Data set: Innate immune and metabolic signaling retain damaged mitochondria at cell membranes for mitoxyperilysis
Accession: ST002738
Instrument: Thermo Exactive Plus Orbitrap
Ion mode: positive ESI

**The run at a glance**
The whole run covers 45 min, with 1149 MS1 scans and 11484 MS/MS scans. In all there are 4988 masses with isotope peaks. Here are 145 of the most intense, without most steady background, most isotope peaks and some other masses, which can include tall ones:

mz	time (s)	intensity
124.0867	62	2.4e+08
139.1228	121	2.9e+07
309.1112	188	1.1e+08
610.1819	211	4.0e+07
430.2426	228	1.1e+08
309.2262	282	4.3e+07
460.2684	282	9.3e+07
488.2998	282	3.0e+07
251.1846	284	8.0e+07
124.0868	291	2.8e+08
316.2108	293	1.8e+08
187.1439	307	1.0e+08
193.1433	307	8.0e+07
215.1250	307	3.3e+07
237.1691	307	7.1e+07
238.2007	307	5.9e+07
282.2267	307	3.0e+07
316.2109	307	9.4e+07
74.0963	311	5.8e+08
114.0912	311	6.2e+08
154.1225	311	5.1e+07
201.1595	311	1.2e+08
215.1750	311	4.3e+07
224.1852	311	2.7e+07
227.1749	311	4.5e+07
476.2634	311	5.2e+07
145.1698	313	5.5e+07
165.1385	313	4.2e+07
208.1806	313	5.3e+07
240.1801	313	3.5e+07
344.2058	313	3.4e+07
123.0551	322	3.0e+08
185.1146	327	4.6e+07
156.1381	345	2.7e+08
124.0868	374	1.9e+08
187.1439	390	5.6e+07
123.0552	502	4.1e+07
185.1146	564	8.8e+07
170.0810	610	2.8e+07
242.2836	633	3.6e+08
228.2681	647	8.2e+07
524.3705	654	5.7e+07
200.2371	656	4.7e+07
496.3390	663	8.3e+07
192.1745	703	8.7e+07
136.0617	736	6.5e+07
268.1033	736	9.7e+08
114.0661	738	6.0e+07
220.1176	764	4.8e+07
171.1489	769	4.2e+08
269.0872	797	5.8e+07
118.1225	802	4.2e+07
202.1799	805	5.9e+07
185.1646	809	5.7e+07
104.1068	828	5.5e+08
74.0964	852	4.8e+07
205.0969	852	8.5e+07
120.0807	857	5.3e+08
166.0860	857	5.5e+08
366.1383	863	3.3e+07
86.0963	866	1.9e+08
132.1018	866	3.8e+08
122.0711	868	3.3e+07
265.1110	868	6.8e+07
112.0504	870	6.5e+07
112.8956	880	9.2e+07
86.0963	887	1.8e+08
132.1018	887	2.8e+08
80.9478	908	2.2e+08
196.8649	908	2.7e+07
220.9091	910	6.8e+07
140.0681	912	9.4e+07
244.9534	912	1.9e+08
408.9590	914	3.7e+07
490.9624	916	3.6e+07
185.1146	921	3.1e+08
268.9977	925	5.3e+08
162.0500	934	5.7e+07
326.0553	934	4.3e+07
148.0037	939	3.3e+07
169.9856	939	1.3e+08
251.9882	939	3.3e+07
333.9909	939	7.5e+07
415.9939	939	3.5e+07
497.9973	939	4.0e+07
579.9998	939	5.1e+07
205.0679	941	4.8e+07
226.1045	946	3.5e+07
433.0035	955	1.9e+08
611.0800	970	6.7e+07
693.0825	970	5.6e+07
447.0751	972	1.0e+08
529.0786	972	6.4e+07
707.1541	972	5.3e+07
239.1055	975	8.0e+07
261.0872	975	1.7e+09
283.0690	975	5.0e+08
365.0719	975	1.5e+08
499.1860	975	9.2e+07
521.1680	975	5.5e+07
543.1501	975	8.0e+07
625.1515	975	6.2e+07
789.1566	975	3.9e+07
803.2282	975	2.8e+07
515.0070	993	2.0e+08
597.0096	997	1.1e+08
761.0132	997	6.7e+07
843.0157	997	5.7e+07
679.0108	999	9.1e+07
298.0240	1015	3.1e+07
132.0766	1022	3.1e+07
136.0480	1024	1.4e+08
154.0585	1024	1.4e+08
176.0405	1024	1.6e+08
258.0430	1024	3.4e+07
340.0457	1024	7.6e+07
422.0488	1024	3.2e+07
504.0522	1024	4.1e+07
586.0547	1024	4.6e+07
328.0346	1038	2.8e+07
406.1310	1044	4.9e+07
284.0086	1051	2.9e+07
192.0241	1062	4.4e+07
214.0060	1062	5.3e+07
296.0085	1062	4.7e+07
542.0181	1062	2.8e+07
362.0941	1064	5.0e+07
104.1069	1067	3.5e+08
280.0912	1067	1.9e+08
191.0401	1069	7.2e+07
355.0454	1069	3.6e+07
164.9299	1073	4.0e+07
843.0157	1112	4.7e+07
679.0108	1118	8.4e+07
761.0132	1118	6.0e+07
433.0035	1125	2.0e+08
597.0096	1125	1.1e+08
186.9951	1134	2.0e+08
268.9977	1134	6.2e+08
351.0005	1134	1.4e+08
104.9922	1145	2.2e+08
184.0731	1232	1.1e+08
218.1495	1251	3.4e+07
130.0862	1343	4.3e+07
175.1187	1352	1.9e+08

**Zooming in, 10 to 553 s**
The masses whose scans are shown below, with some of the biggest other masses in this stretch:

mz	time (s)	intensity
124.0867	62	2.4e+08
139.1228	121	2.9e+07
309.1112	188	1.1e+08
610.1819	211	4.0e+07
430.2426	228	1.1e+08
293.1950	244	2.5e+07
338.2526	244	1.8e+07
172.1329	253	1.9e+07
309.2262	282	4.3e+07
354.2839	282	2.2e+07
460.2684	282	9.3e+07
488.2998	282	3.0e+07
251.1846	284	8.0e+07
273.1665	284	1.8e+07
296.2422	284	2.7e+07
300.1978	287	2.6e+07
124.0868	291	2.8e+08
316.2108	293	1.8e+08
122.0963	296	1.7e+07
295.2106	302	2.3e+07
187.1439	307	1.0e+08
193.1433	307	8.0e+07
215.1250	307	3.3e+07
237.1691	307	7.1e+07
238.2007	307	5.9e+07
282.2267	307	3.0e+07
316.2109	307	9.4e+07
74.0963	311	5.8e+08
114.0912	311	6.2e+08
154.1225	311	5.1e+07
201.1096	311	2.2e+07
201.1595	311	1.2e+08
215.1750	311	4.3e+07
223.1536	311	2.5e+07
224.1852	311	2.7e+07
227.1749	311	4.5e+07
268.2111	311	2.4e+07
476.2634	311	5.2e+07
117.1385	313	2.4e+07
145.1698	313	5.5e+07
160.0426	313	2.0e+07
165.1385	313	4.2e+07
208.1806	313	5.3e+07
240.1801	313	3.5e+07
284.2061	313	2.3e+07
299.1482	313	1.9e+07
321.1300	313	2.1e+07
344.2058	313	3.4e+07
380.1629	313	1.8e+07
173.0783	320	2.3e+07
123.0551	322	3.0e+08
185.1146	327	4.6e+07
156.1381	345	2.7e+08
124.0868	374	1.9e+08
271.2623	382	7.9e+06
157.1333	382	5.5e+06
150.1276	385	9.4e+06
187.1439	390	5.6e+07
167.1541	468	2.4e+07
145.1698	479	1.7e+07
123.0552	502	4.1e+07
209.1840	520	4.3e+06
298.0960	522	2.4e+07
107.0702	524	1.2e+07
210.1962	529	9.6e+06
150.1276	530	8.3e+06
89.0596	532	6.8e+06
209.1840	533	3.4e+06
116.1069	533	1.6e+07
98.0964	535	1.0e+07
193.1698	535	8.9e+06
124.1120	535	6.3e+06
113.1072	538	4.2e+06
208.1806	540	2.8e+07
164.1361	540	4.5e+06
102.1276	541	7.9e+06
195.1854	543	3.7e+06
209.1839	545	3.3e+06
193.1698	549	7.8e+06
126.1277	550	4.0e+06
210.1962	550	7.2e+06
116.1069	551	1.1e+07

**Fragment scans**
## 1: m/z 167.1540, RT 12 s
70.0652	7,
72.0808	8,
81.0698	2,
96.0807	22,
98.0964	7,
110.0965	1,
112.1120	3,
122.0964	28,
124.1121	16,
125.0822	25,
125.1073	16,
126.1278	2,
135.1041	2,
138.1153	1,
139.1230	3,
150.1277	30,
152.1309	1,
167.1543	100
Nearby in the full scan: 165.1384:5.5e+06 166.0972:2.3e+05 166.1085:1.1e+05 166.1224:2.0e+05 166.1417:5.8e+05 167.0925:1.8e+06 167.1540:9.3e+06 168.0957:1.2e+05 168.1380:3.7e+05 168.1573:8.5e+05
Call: Ion formula C10H19N2+; adduct and structure open. Class: Organonitrogen compounds.
Peaks: 167.1543 = precursor; 150.1277 = C10H16N+ loss of NH3; 139.1230 = C8H15N2+ loss of C2H4; 126.1278 = C8H16N+ loss of C2H3N; 125.1073 = C7H13N2+ loss of C3H6; 124.1121 = C8H14N+ loss of C2H5N; 122.0964 = C8H12N+ loss of C2H7N; 112.1120 = C7H14N+ loss of C3H5N; 110.0965 = C7H12N+ loss of C3H7N; 98.0964 = C6H12N+ loss of C4H7N; 96.0807 = C6H10N+ loss of C4H9N; 81.0698 = C6H9+ loss of C4H10N2; 72.0808 = C4H10N+ loss of C6H9N; 70.0652 = C4H8N+ loss of C6H11N

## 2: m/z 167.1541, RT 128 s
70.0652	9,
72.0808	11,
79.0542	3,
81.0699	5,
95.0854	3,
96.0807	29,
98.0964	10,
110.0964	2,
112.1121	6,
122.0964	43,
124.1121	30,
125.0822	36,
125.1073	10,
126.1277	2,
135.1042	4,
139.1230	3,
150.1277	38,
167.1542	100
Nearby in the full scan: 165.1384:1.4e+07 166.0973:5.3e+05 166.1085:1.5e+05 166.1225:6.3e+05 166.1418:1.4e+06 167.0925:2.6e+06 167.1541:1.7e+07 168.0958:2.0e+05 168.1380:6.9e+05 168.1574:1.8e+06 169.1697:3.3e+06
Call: Ion formula C10H19N2+; adduct and structure open. Class: Organonitrogen compounds.
Peaks: 167.1542 = precursor; 150.1277 = C10H16N+ loss of NH3; 139.1230 = C8H15N2+ loss of C2H4; 126.1277 = C8H16N+ loss of C2H3N; 125.1073 = C7H13N2+ loss of C3H6; 124.1121 = C8H14N+ loss of C2H5N; 122.0964 = C8H12N+ loss of C2H7N; 112.1121 = C7H14N+ loss of C3H5N; 110.0964 = C7H12N+ loss of C3H7N; 98.0964 = C6H12N+ loss of C4H7N; 96.0807 = C6H10N+ loss of C4H9N; 95.0854 = C7H11+ loss of C3H8N2; 81.0699 = C6H9+ loss of C4H10N2; 79.0542 = C6H7+ loss of C4H12N2; 72.0808 = C4H10N+ loss of C6H9N; 70.0652 = C4H8N+ loss of C6H11N

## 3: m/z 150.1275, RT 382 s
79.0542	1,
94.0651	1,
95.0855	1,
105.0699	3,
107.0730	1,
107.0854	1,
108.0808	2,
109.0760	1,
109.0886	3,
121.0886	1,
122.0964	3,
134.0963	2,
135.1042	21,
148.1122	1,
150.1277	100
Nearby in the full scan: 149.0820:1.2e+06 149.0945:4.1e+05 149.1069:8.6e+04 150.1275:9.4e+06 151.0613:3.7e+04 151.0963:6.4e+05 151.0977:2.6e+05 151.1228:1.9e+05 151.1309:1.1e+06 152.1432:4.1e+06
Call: Ion formula C10H16N+; adduct and structure open.
Peaks: 150.1277 = precursor; 135.1042 = C9H13N+•; 134.0963 = C9H12N+ loss of CH4; 122.0964 = C8H12N+ loss of C2H4; 108.0808 = C7H10N+ loss of C3H6; 107.0854 = C8H11+ loss of C2H5N; 105.0699 = C8H9+ loss of C2H7N; 95.0855 = C7H11+ loss of C3H5N; 94.0651 = C6H8N+ loss of C4H8; 79.0542 = C6H7+ loss of C4H9N

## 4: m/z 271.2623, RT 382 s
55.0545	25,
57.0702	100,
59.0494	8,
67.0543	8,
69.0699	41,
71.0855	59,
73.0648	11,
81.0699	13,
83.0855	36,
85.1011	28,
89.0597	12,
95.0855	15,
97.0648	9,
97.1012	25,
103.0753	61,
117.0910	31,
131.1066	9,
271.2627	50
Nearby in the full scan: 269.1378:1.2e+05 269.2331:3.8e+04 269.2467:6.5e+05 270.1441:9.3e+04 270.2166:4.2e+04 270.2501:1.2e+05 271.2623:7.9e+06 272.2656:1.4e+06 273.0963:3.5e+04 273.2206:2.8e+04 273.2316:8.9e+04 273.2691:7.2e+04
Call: Likely formula C17H34O2 ([M+H]+, ion C17H35O2+). Class: Fatty Acyls.
Peaks: 271.2627 = precursor; 131.1066 = C7H15O2+; 117.0910 = C6H13O2+; 103.0753 = C5H11O2+; 97.1012 = C7H13+; 97.0648 = C6H9O+; 95.0855 = C7H11+; 85.1011 = C6H13+; 83.0855 = C6H11+; 81.0699 = C6H9+; 73.0648 = C4H9O+; 71.0855 = C5H11+; 69.0699 = C5H9+; 67.0543 = C5H7+; 59.0494 = C3H7O+; 57.0702 = C4H9+; 55.0545 = C4H7+
Possible structures for C17H34O2 [M+H]+ (probability): Methyl hexadecanoate, CCCCCCCCCCCCCCCC(=O)OC: 0.19; not listed: 0.81

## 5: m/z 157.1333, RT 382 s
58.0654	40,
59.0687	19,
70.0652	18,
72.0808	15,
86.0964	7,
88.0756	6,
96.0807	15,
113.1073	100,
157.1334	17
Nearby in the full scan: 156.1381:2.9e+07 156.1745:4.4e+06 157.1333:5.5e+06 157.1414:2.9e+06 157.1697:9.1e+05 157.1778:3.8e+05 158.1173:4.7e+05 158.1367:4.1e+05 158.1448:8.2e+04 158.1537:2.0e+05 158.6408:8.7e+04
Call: Likely formula C8H16N2O ([M+H]+, ion C8H17N2O+).
Peaks: 157.1334 = precursor; 113.1073 = C6H13N2+ loss of C2H4O; 96.0807 = C6H10N+ loss of C2H7NO; 88.0756 = C4H10NO+ loss of C4H7N; 86.0964 = C5H12N+ loss of C3H5NO; 72.0808 = C4H10N+ loss of C4H7NO; 70.0652 = C4H8N+ loss of C4H9NO; 58.0654 = C3H8N+ loss of C5H9NO

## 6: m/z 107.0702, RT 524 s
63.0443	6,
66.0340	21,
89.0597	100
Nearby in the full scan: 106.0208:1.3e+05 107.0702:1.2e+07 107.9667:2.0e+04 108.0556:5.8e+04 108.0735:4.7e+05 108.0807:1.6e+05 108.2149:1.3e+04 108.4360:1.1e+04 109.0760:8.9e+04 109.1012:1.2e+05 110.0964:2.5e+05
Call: [M+H]+ of C4H10O3, probably Diethylene glycol, OCCOCCO. Class: Organooxygen compounds. A better scan would help confirm this.
Peaks: 89.0597 = C4H9O2+ loss of H2O; 63.0443 = C2H7O2+ loss of C2H4O
Possible structures for C4H10O3 [M+H]+ (probability): Diethylene glycol, OCCOCCO: 0.73; not listed: 0.27

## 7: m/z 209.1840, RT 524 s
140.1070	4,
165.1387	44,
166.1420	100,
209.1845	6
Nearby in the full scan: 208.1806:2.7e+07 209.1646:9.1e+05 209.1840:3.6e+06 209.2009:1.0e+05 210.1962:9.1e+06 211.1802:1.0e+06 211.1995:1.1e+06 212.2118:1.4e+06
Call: Ion formula C12H22N3+; adduct and structure open. The selected precursor is its M+1 isotope peak.

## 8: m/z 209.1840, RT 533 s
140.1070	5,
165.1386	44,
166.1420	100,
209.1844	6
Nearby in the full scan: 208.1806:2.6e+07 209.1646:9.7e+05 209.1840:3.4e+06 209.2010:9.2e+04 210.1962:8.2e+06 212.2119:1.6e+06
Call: Tentative composition C12H22N3+. The selected precursor is its M+1 isotope peak.

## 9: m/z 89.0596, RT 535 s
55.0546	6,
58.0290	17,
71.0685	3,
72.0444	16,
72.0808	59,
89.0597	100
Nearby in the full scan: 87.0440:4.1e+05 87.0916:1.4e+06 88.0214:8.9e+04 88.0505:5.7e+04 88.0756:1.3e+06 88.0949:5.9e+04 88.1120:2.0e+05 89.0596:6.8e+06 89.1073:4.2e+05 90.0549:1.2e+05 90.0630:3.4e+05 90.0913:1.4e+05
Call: Ion formula C4H9O2+; adduct and structure open. Possibly formed in the source.

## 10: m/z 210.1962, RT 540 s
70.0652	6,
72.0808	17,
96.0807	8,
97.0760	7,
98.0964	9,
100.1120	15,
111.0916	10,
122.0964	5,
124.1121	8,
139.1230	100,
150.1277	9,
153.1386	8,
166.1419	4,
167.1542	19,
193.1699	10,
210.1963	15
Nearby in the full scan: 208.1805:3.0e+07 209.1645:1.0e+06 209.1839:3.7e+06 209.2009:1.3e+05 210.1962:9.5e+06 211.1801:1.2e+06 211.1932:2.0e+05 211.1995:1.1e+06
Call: Likely formula C12H23N3 ([M+H]+, ion C12H24N3+).
Peaks: 210.1963 = precursor; 193.1699 = C12H21N2+ loss of NH3; 167.1542 = C10H19N2+ loss of C2H5N; 153.1386 = C9H17N2+ loss of C3H7N; 150.1277 = C10H16N+ loss of C2H8N2; 139.1230 = C8H15N2+ loss of C4H9N; 124.1121 = C8H14N+ loss of C4H10N2; 122.0964 = C8H12N+ loss of C4H12N2; 111.0916 = C6H11N2+ loss of C6H13N; 100.1120 = C6H14N+; 98.0964 = C6H12N+; 97.0760 = C5H9N2+; 96.0807 = C6H10N+; 72.0808 = C4H10N+; 70.0652 = C4H8N+

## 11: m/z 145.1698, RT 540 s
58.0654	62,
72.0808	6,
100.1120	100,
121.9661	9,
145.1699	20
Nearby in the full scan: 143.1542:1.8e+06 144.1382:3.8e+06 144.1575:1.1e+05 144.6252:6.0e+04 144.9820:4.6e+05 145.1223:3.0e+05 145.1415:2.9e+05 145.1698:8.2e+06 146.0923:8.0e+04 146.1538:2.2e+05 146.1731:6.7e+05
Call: Likely formula C8H20N2 ([M+H]+, ion C8H21N2+). Class: Organonitrogen compounds.
Peaks: 145.1699 = precursor; 100.1120 = C6H14N+ loss of C2H7N; 72.0808 = C4H10N+ loss of C4H11N; 58.0654 = C3H8N+ loss of C5H13N
Possible structures for C8H20N2 [M+H]+ (probability): 1-N,1-N,3-N,3-N-tetramethylbutane-1,3-diamine, CC(CCN(C)C)N(C)C: 0.08; 1-N,3-N-diethylbutane-1,3-diamine, CCNCCC(C)NCC: 0.03; not listed: 0.89

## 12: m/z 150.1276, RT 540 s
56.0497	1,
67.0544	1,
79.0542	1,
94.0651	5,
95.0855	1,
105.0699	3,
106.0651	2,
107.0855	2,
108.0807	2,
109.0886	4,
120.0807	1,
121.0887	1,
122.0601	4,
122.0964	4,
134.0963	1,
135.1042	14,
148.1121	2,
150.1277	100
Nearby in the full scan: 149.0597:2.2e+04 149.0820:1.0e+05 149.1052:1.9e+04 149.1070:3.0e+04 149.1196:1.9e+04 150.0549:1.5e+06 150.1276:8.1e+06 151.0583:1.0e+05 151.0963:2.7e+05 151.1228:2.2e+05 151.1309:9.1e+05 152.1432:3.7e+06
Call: Ion formula C10H16N+; adduct and structure open.
Peaks: 150.1277 = precursor; 135.1042 = C9H13N+•; 134.0963 = C9H12N+ loss of CH4; 122.0964 = C8H12N+ loss of C2H4; 120.0807 = C8H10N+ loss of C2H6; 108.0807 = C7H10N+ loss of C3H6; 107.0855 = C8H11+ loss of C2H5N; 106.0651 = C7H8N+ loss of C3H8; 105.0699 = C8H9+ loss of C2H7N; 95.0855 = C7H11+ loss of C3H5N; 94.0651 = C6H8N+ loss of C4H8; 79.0542 = C6H7+ loss of C4H9N; 67.0544 = C5H7+ loss of C5H9N; 56.0497 = C3H6N+ loss of C7H10

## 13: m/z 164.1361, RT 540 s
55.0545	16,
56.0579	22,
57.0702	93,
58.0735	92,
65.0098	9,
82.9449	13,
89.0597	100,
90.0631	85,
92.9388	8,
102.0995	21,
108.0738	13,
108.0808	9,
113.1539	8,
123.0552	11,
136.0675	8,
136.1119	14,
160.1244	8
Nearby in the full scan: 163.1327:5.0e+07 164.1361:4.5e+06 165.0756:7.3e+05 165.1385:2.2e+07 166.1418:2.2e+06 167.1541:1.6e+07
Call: Neutral losses: C4H8 to 108.0738. Formula: undetermined. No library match.

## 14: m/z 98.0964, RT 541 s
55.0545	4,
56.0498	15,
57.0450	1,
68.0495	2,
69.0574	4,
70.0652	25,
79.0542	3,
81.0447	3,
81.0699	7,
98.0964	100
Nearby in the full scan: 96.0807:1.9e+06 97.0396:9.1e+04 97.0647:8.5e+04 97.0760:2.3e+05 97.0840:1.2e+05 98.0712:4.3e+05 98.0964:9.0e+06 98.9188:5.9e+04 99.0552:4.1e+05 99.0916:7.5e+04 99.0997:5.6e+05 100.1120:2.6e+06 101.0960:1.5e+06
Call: Ion formula C6H12N+; adduct and structure open.
Peaks: 98.0964 = precursor; 81.0699 = C6H9+ loss of NH3; 70.0652 = C4H8N+ loss of C2H4; 68.0495 = C4H6N+ loss of C2H6; 56.0498 = C3H6N+ loss of C3H6; 55.0545 = C4H7+ loss of C2H5N

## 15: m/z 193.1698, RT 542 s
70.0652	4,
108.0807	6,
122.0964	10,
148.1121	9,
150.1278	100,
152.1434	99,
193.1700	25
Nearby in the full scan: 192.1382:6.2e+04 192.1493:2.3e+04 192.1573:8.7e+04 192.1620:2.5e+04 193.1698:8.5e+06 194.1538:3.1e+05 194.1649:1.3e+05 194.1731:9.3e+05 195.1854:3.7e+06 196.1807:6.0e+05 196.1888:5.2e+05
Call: Tentative composition C12H21N2+.
Peaks: 193.1700 = precursor; 152.1434 = C10H18N+ loss of C2H3N; 150.1278 = C10H16N+ loss of C2H5N; 148.1121 = C10H14N+ loss of C2H7N; 122.0964 = C8H12N+ loss of C4H9N; 108.0807 = C7H10N+ loss of C5H11N; 70.0652 = C4H8N+

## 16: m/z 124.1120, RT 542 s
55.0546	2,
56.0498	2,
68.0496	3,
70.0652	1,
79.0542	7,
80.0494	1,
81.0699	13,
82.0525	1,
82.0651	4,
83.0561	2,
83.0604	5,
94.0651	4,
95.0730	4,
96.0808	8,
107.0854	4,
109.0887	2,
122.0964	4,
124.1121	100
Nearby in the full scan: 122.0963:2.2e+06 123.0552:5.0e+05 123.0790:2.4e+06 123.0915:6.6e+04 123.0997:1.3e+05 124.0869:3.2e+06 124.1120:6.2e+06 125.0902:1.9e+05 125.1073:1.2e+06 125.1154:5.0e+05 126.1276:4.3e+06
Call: Ion formula C8H14N+; adduct and structure open.
Peaks: 124.1121 = precursor; 107.0854 = C8H11+ loss of NH3; 96.0808 = C6H10N+ loss of C2H4; 94.0651 = C6H8N+ loss of C2H6; 82.0651 = C5H8N+ loss of C3H6; 81.0699 = C6H9+ loss of C2H5N; 80.0494 = C5H6N+ loss of C3H8; 79.0542 = C6H7+ loss of C2H7N; 70.0652 = C4H8N+ loss of C4H6; 68.0496 = C4H6N+ loss of C4H8; 56.0498 = C3H6N+ loss of C5H8; 55.0546 = C4H7+ loss of C4H7N

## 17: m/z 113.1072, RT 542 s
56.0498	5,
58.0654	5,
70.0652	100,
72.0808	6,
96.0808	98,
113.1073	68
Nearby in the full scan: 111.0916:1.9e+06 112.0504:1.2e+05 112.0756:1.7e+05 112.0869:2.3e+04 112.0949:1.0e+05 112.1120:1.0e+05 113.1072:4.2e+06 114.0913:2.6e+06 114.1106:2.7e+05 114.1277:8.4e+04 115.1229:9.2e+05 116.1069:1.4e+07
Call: Likely formula C6H12N2 ([M+H]+, ion C6H13N2+).
Peaks: 113.1073 = precursor; 96.0808 = C6H10N+ loss of NH3; 72.0808 = C4H10N+ loss of C2H3N; 70.0652 = C4H8N+ loss of C2H5N; 58.0654 = C3H8N+ loss of C3H5N; 56.0498 = C3H6N+ loss of C3H7N

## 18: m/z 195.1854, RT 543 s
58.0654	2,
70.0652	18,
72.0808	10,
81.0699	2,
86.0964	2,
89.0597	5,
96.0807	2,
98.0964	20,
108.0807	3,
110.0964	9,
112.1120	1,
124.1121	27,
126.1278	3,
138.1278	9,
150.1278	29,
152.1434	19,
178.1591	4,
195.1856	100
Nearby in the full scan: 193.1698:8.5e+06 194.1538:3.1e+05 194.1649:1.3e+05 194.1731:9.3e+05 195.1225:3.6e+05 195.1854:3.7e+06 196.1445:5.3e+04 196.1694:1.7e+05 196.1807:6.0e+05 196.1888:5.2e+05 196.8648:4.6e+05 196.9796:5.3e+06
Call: Ion formula C12H23N2+; adduct and structure open.
Peaks: 195.1856 = precursor; 178.1591 = C12H20N+ loss of NH3; 152.1434 = C10H18N+ loss of C2H5N; 150.1278 = C10H16N+ loss of C2H7N; 138.1278 = C9H16N+ loss of C3H7N; 126.1278 = C8H16N+ loss of C4H7N; 124.1121 = C8H14N+ loss of C4H9N; 112.1120 = C7H14N+ loss of C5H9N; 110.0964 = C7H12N+ loss of C5H11N; 108.0807 = C7H10N+ loss of C5H13N; 98.0964 = C6H12N+ loss of C6H11N; 96.0807 = C6H10N+ loss of C6H13N; 86.0964 = C5H12N+; 81.0699 = C6H9+; 72.0808 = C4H10N+; 70.0652 = C4H8N+; 58.0654 = C3H8N+

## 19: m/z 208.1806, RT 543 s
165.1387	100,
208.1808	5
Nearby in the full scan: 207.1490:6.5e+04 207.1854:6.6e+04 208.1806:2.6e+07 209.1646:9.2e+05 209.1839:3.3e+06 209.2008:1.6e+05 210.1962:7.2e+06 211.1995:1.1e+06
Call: Ion formula C12H22N3+; adduct and structure open.
Peaks: 208.1808 = precursor; 165.1387 = C10H17N2+ loss of C2H5N

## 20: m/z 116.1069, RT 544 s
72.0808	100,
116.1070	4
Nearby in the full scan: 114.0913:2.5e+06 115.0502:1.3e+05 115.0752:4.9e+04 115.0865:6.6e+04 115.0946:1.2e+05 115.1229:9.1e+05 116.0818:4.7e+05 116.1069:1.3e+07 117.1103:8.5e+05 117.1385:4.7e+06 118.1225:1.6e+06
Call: Ion formula C6H14NO+; adduct and structure open.
Peaks: 116.1070 = precursor; 72.0808 = C4H10N+ loss of C2H4O

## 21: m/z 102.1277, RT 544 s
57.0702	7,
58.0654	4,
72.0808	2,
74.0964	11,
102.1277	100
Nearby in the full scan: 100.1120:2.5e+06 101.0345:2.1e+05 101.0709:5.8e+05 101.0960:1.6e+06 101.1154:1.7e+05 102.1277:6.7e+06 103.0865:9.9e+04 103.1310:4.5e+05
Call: Likely formula C6H15N ([M+H]+, ion C6H16N+).
Peaks: 102.1277 = precursor; 74.0964 = C4H12N+ loss of C2H4; 72.0808 = C4H10N+ loss of C2H6; 58.0654 = C3H8N+ loss of C3H8; 57.0702 = C4H9+ loss of C2H7N
Possible structures for C6H15N [M+H]+ (probability): Triethylamine, CCN(CC)CC: 0.46; N,N-dimethylbutylamine, CCCCN(C)C: 0.10; not listed: 0.44

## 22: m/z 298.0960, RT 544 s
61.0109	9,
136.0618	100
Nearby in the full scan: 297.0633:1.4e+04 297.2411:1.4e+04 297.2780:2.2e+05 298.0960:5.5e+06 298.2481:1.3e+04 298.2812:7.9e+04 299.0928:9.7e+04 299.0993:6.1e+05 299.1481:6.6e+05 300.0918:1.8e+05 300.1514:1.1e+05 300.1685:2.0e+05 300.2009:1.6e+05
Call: Level 2: 5'-methylthioadenosine | C11H15N5O3S | [M+H]+ | CSCC1OC(n2cnc3c(N)ncnc32)C(O)C1O. Class: 5-deoxyribonucleosides.
Peaks: 136.0618 = C5H6N5+ protonated adenine; 61.0109 = C2H5S+

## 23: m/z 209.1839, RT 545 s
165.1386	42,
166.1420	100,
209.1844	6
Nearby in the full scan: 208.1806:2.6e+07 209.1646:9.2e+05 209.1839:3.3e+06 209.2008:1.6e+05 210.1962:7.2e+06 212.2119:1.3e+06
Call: Ion formula C12H22N3+; adduct and structure open. The selected precursor is its M+1 isotope peak.

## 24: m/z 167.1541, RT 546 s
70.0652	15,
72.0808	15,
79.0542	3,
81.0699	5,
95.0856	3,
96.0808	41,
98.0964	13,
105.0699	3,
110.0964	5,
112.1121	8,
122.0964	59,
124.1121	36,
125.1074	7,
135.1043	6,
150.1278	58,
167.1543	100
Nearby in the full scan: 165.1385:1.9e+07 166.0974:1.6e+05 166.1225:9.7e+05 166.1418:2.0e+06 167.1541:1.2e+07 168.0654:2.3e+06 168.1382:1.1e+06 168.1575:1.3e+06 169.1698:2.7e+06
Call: Ion formula C10H19N2+; adduct and structure open. Class: Organonitrogen compounds.
Peaks: 167.1543 = precursor; 150.1278 = C10H16N+ loss of NH3; 135.1043 = C9H13N+•; 125.1074 = C7H13N2+ loss of C3H6; 124.1121 = C8H14N+ loss of C2H5N; 122.0964 = C8H12N+ loss of C2H7N; 112.1121 = C7H14N+ loss of C3H5N; 110.0964 = C7H12N+ loss of C3H7N; 98.0964 = C6H12N+ loss of C4H7N; 96.0808 = C6H10N+ loss of C4H9N; 95.0856 = C7H11+ loss of C3H8N2; 81.0699 = C6H9+ loss of C4H10N2; 79.0542 = C6H7+ loss of C4H12N2; 72.0808 = C4H10N+ loss of C6H9N; 70.0652 = C4H8N+ loss of C6H11N

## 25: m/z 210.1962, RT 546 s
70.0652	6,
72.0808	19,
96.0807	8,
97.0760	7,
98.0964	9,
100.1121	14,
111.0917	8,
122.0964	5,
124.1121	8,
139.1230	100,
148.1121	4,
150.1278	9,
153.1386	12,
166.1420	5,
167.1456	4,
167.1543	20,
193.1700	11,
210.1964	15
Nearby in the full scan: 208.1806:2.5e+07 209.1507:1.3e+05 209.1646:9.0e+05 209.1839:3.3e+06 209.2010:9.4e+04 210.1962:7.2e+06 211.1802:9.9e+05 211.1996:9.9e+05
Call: Ion formula C12H24N3+; adduct and structure open.
Peaks: 210.1964 = precursor; 193.1700 = C12H21N2+ loss of NH3; 167.1543 = C10H19N2+ loss of C2H5N; 153.1386 = C9H17N2+ loss of C3H7N; 150.1278 = C10H16N+ loss of C2H8N2; 139.1230 = C8H15N2+ loss of C4H9N; 124.1121 = C8H14N+ loss of C4H10N2; 122.0964 = C8H12N+ loss of C4H12N2; 111.0917 = C6H11N2+ loss of C6H13N; 100.1121 = C6H14N+; 98.0964 = C6H12N+; 97.0760 = C5H9N2+; 96.0807 = C6H10N+; 72.0808 = C4H10N+; 70.0652 = C4H8N+

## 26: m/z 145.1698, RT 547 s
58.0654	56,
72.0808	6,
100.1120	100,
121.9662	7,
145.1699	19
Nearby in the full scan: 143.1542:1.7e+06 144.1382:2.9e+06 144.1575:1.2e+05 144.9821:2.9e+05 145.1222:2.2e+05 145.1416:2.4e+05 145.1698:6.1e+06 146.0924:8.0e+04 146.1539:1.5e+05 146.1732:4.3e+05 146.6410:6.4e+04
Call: Likely formula C8H20N2 ([M+H]+, ion C8H21N2+). Class: Organonitrogen compounds.
Peaks: 145.1699 = precursor; 100.1120 = C6H14N+ loss of C2H7N; 72.0808 = C4H10N+ loss of C4H11N; 58.0654 = C3H8N+ loss of C5H13N
Possible structures for C8H20N2 [M+H]+ (probability): 1-N,1-N,3-N,3-N-tetramethylbutane-1,3-diamine, CC(CCN(C)C)N(C)C: 0.08; 1-N,3-N-diethylbutane-1,3-diamine, CCNCCC(C)NCC: 0.03; not listed: 0.89

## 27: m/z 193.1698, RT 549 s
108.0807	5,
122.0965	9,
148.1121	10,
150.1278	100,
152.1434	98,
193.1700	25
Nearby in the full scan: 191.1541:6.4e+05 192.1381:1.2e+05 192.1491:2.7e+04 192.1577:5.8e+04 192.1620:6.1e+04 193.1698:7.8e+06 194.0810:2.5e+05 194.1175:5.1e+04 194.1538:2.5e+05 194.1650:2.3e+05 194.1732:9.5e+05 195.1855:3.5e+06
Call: Tentative composition C12H21N2+.
Peaks: 193.1700 = precursor; 152.1434 = C10H18N+ loss of C2H3N; 150.1278 = C10H16N+ loss of C2H5N; 148.1121 = C10H14N+ loss of C2H7N; 122.0965 = C8H12N+ loss of C4H9N; 108.0807 = C7H10N+ loss of C5H11N

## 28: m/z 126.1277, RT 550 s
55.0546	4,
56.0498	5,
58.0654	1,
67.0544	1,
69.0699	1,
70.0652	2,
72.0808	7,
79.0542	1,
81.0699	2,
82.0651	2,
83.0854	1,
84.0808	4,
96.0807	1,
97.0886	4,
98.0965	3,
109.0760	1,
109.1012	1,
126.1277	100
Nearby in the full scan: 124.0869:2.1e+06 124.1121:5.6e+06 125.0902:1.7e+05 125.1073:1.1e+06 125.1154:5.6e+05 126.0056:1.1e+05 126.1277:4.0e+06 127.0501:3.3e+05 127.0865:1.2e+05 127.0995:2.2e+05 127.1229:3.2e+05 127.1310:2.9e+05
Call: Ion formula C8H16N+; adduct and structure open.
Peaks: 126.1277 = precursor; 109.1012 = C8H13+ loss of NH3; 98.0965 = C6H12N+ loss of C2H4; 96.0807 = C6H10N+ loss of C2H6; 84.0808 = C5H10N+ loss of C3H6; 83.0854 = C6H11+ loss of C2H5N; 82.0651 = C5H8N+ loss of C3H8; 81.0699 = C6H9+ loss of C2H7N; 72.0808 = C4H10N+ loss of C4H6; 70.0652 = C4H8N+ loss of C4H8; 69.0699 = C5H9+ loss of C3H7N; 67.0544 = C5H7+ loss of C3H9N; 58.0654 = C3H8N+ loss of C5H8; 56.0498 = C3H6N+ loss of C5H10; 55.0546 = C4H7+ loss of C4H9N

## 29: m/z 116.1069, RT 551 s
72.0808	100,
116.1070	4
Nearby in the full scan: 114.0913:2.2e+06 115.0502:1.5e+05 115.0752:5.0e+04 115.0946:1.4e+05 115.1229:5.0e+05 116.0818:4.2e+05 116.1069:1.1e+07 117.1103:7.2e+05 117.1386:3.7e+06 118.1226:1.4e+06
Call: Ion formula C6H14NO+; adduct and structure open.
Peaks: 116.1070 = precursor; 72.0808 = C4H10N+ loss of C2H4O

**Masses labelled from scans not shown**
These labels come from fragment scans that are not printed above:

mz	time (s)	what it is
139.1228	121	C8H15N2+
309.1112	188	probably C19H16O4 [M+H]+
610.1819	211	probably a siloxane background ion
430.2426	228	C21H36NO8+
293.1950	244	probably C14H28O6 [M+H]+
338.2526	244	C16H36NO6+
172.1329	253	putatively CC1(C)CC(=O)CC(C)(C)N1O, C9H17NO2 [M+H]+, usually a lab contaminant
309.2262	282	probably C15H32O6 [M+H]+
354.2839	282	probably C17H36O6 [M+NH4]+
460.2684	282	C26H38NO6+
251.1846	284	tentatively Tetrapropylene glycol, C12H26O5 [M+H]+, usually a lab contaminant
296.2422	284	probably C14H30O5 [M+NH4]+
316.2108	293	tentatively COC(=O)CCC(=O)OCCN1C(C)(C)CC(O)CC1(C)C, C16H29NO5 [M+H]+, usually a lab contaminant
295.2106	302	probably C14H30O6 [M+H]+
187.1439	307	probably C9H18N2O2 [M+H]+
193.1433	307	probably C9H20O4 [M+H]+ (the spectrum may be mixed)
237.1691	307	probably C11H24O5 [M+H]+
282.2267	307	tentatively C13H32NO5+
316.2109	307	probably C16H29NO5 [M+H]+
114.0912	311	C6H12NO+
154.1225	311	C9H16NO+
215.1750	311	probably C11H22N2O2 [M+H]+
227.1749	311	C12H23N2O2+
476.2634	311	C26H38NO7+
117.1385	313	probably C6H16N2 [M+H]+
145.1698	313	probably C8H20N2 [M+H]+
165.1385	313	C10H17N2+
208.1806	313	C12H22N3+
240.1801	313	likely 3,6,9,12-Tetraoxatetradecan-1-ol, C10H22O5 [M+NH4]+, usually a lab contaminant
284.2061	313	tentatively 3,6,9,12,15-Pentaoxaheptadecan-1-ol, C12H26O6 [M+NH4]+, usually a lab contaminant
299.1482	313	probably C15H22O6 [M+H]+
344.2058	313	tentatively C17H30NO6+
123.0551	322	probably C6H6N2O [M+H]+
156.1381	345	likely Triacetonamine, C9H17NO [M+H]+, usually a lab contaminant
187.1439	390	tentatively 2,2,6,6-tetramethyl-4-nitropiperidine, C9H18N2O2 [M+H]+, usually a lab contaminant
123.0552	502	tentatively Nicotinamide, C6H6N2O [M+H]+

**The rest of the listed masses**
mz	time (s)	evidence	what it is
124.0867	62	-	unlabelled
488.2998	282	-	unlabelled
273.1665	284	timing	probably [M+Na]+ of the molecule that gives 251.1846 (tentatively Tetrapropylene glycol), usually a lab contaminant
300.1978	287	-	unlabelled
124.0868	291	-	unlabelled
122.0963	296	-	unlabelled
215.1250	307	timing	probably [M+Na]+ of the molecule that gives 193.1433 (C9H20O4)
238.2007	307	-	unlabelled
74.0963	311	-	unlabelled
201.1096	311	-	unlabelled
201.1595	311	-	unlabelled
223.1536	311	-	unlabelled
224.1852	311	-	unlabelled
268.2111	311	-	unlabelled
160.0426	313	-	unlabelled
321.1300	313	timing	probably [M+Na]+ of the molecule that gives 299.1482 (C15H22O6)
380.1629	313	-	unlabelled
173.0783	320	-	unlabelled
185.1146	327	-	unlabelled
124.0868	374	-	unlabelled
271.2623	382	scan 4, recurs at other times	probably C17H34O2 [M+H]+ (perhaps background, or a peak's tail)
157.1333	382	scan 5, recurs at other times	probably C8H16N2O [M+H]+ (perhaps background, or a peak's tail)
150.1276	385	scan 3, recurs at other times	C10H16N+ (perhaps background, or a peak's tail)
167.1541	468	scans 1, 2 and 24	C10H19N2+
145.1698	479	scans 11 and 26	probably C8H20N2 [M+H]+
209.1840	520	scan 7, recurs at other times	perhaps an isotope peak of C12H22N3+ (perhaps background, or a peak's tail)
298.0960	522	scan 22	putatively 5'-methylthioadenosine, C11H15N5O3S [M+H]+
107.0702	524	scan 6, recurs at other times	likely Diethylene glycol, C4H10O3 [M+H]+, usually a lab contaminant (perhaps background, or a peak's tail)
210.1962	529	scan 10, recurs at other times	probably C12H23N3 [M+H]+ (perhaps background, or a peak's tail)
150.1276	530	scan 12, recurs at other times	C10H16N+ (perhaps background, or a peak's tail)
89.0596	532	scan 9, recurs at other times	probably C4H9O2+ (perhaps background, or a peak's tail)
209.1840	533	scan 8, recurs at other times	perhaps an isotope peak of C12H22N3+ (perhaps background, or a peak's tail)
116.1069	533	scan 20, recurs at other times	C6H14NO+ (perhaps background, or a peak's tail)
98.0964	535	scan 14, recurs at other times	C6H12N+ (perhaps background, or a peak's tail)
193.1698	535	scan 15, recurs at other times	tentatively C12H21N2+ (perhaps background, or a peak's tail)
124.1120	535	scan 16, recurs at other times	C8H14N+ (perhaps background, or a peak's tail)
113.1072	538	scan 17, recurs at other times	probably C6H12N2 [M+H]+ (perhaps background, or a peak's tail)
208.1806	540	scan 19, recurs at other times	C12H22N3+ (perhaps background, or a peak's tail)
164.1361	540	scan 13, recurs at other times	unlabelled (perhaps background, or a peak's tail)
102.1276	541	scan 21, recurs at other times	probably C6H15N [M+H]+ (perhaps background, or a peak's tail)
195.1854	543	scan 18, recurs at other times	C12H23N2+ (perhaps background, or a peak's tail)
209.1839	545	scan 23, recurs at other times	perhaps an isotope peak of C12H22N3+ (perhaps background, or a peak's tail)
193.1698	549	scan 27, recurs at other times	tentatively C12H21N2+ (perhaps background, or a peak's tail)
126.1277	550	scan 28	C8H16N+
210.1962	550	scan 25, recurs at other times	C12H24N3+ (perhaps background, or a peak's tail)
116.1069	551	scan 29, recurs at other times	C6H14NO+ (perhaps background, or a peak's tail)

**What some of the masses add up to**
- At 284 s, 2 masses probably come from one molecule, tentatively Tetrapropylene glycol (C12H26O5), usually a lab contaminant: 251.1846 [M+H]+ and 273.1665 [M+Na]+.
- At 307 s, 2 masses probably come from one molecule, C9H20O4: 193.1433 [M+H]+ and 215.1250 [M+Na]+.
- At 313 s, 2 masses probably come from one molecule, C15H22O6: 299.1482 [M+H]+ and 321.1300 [M+Na]+.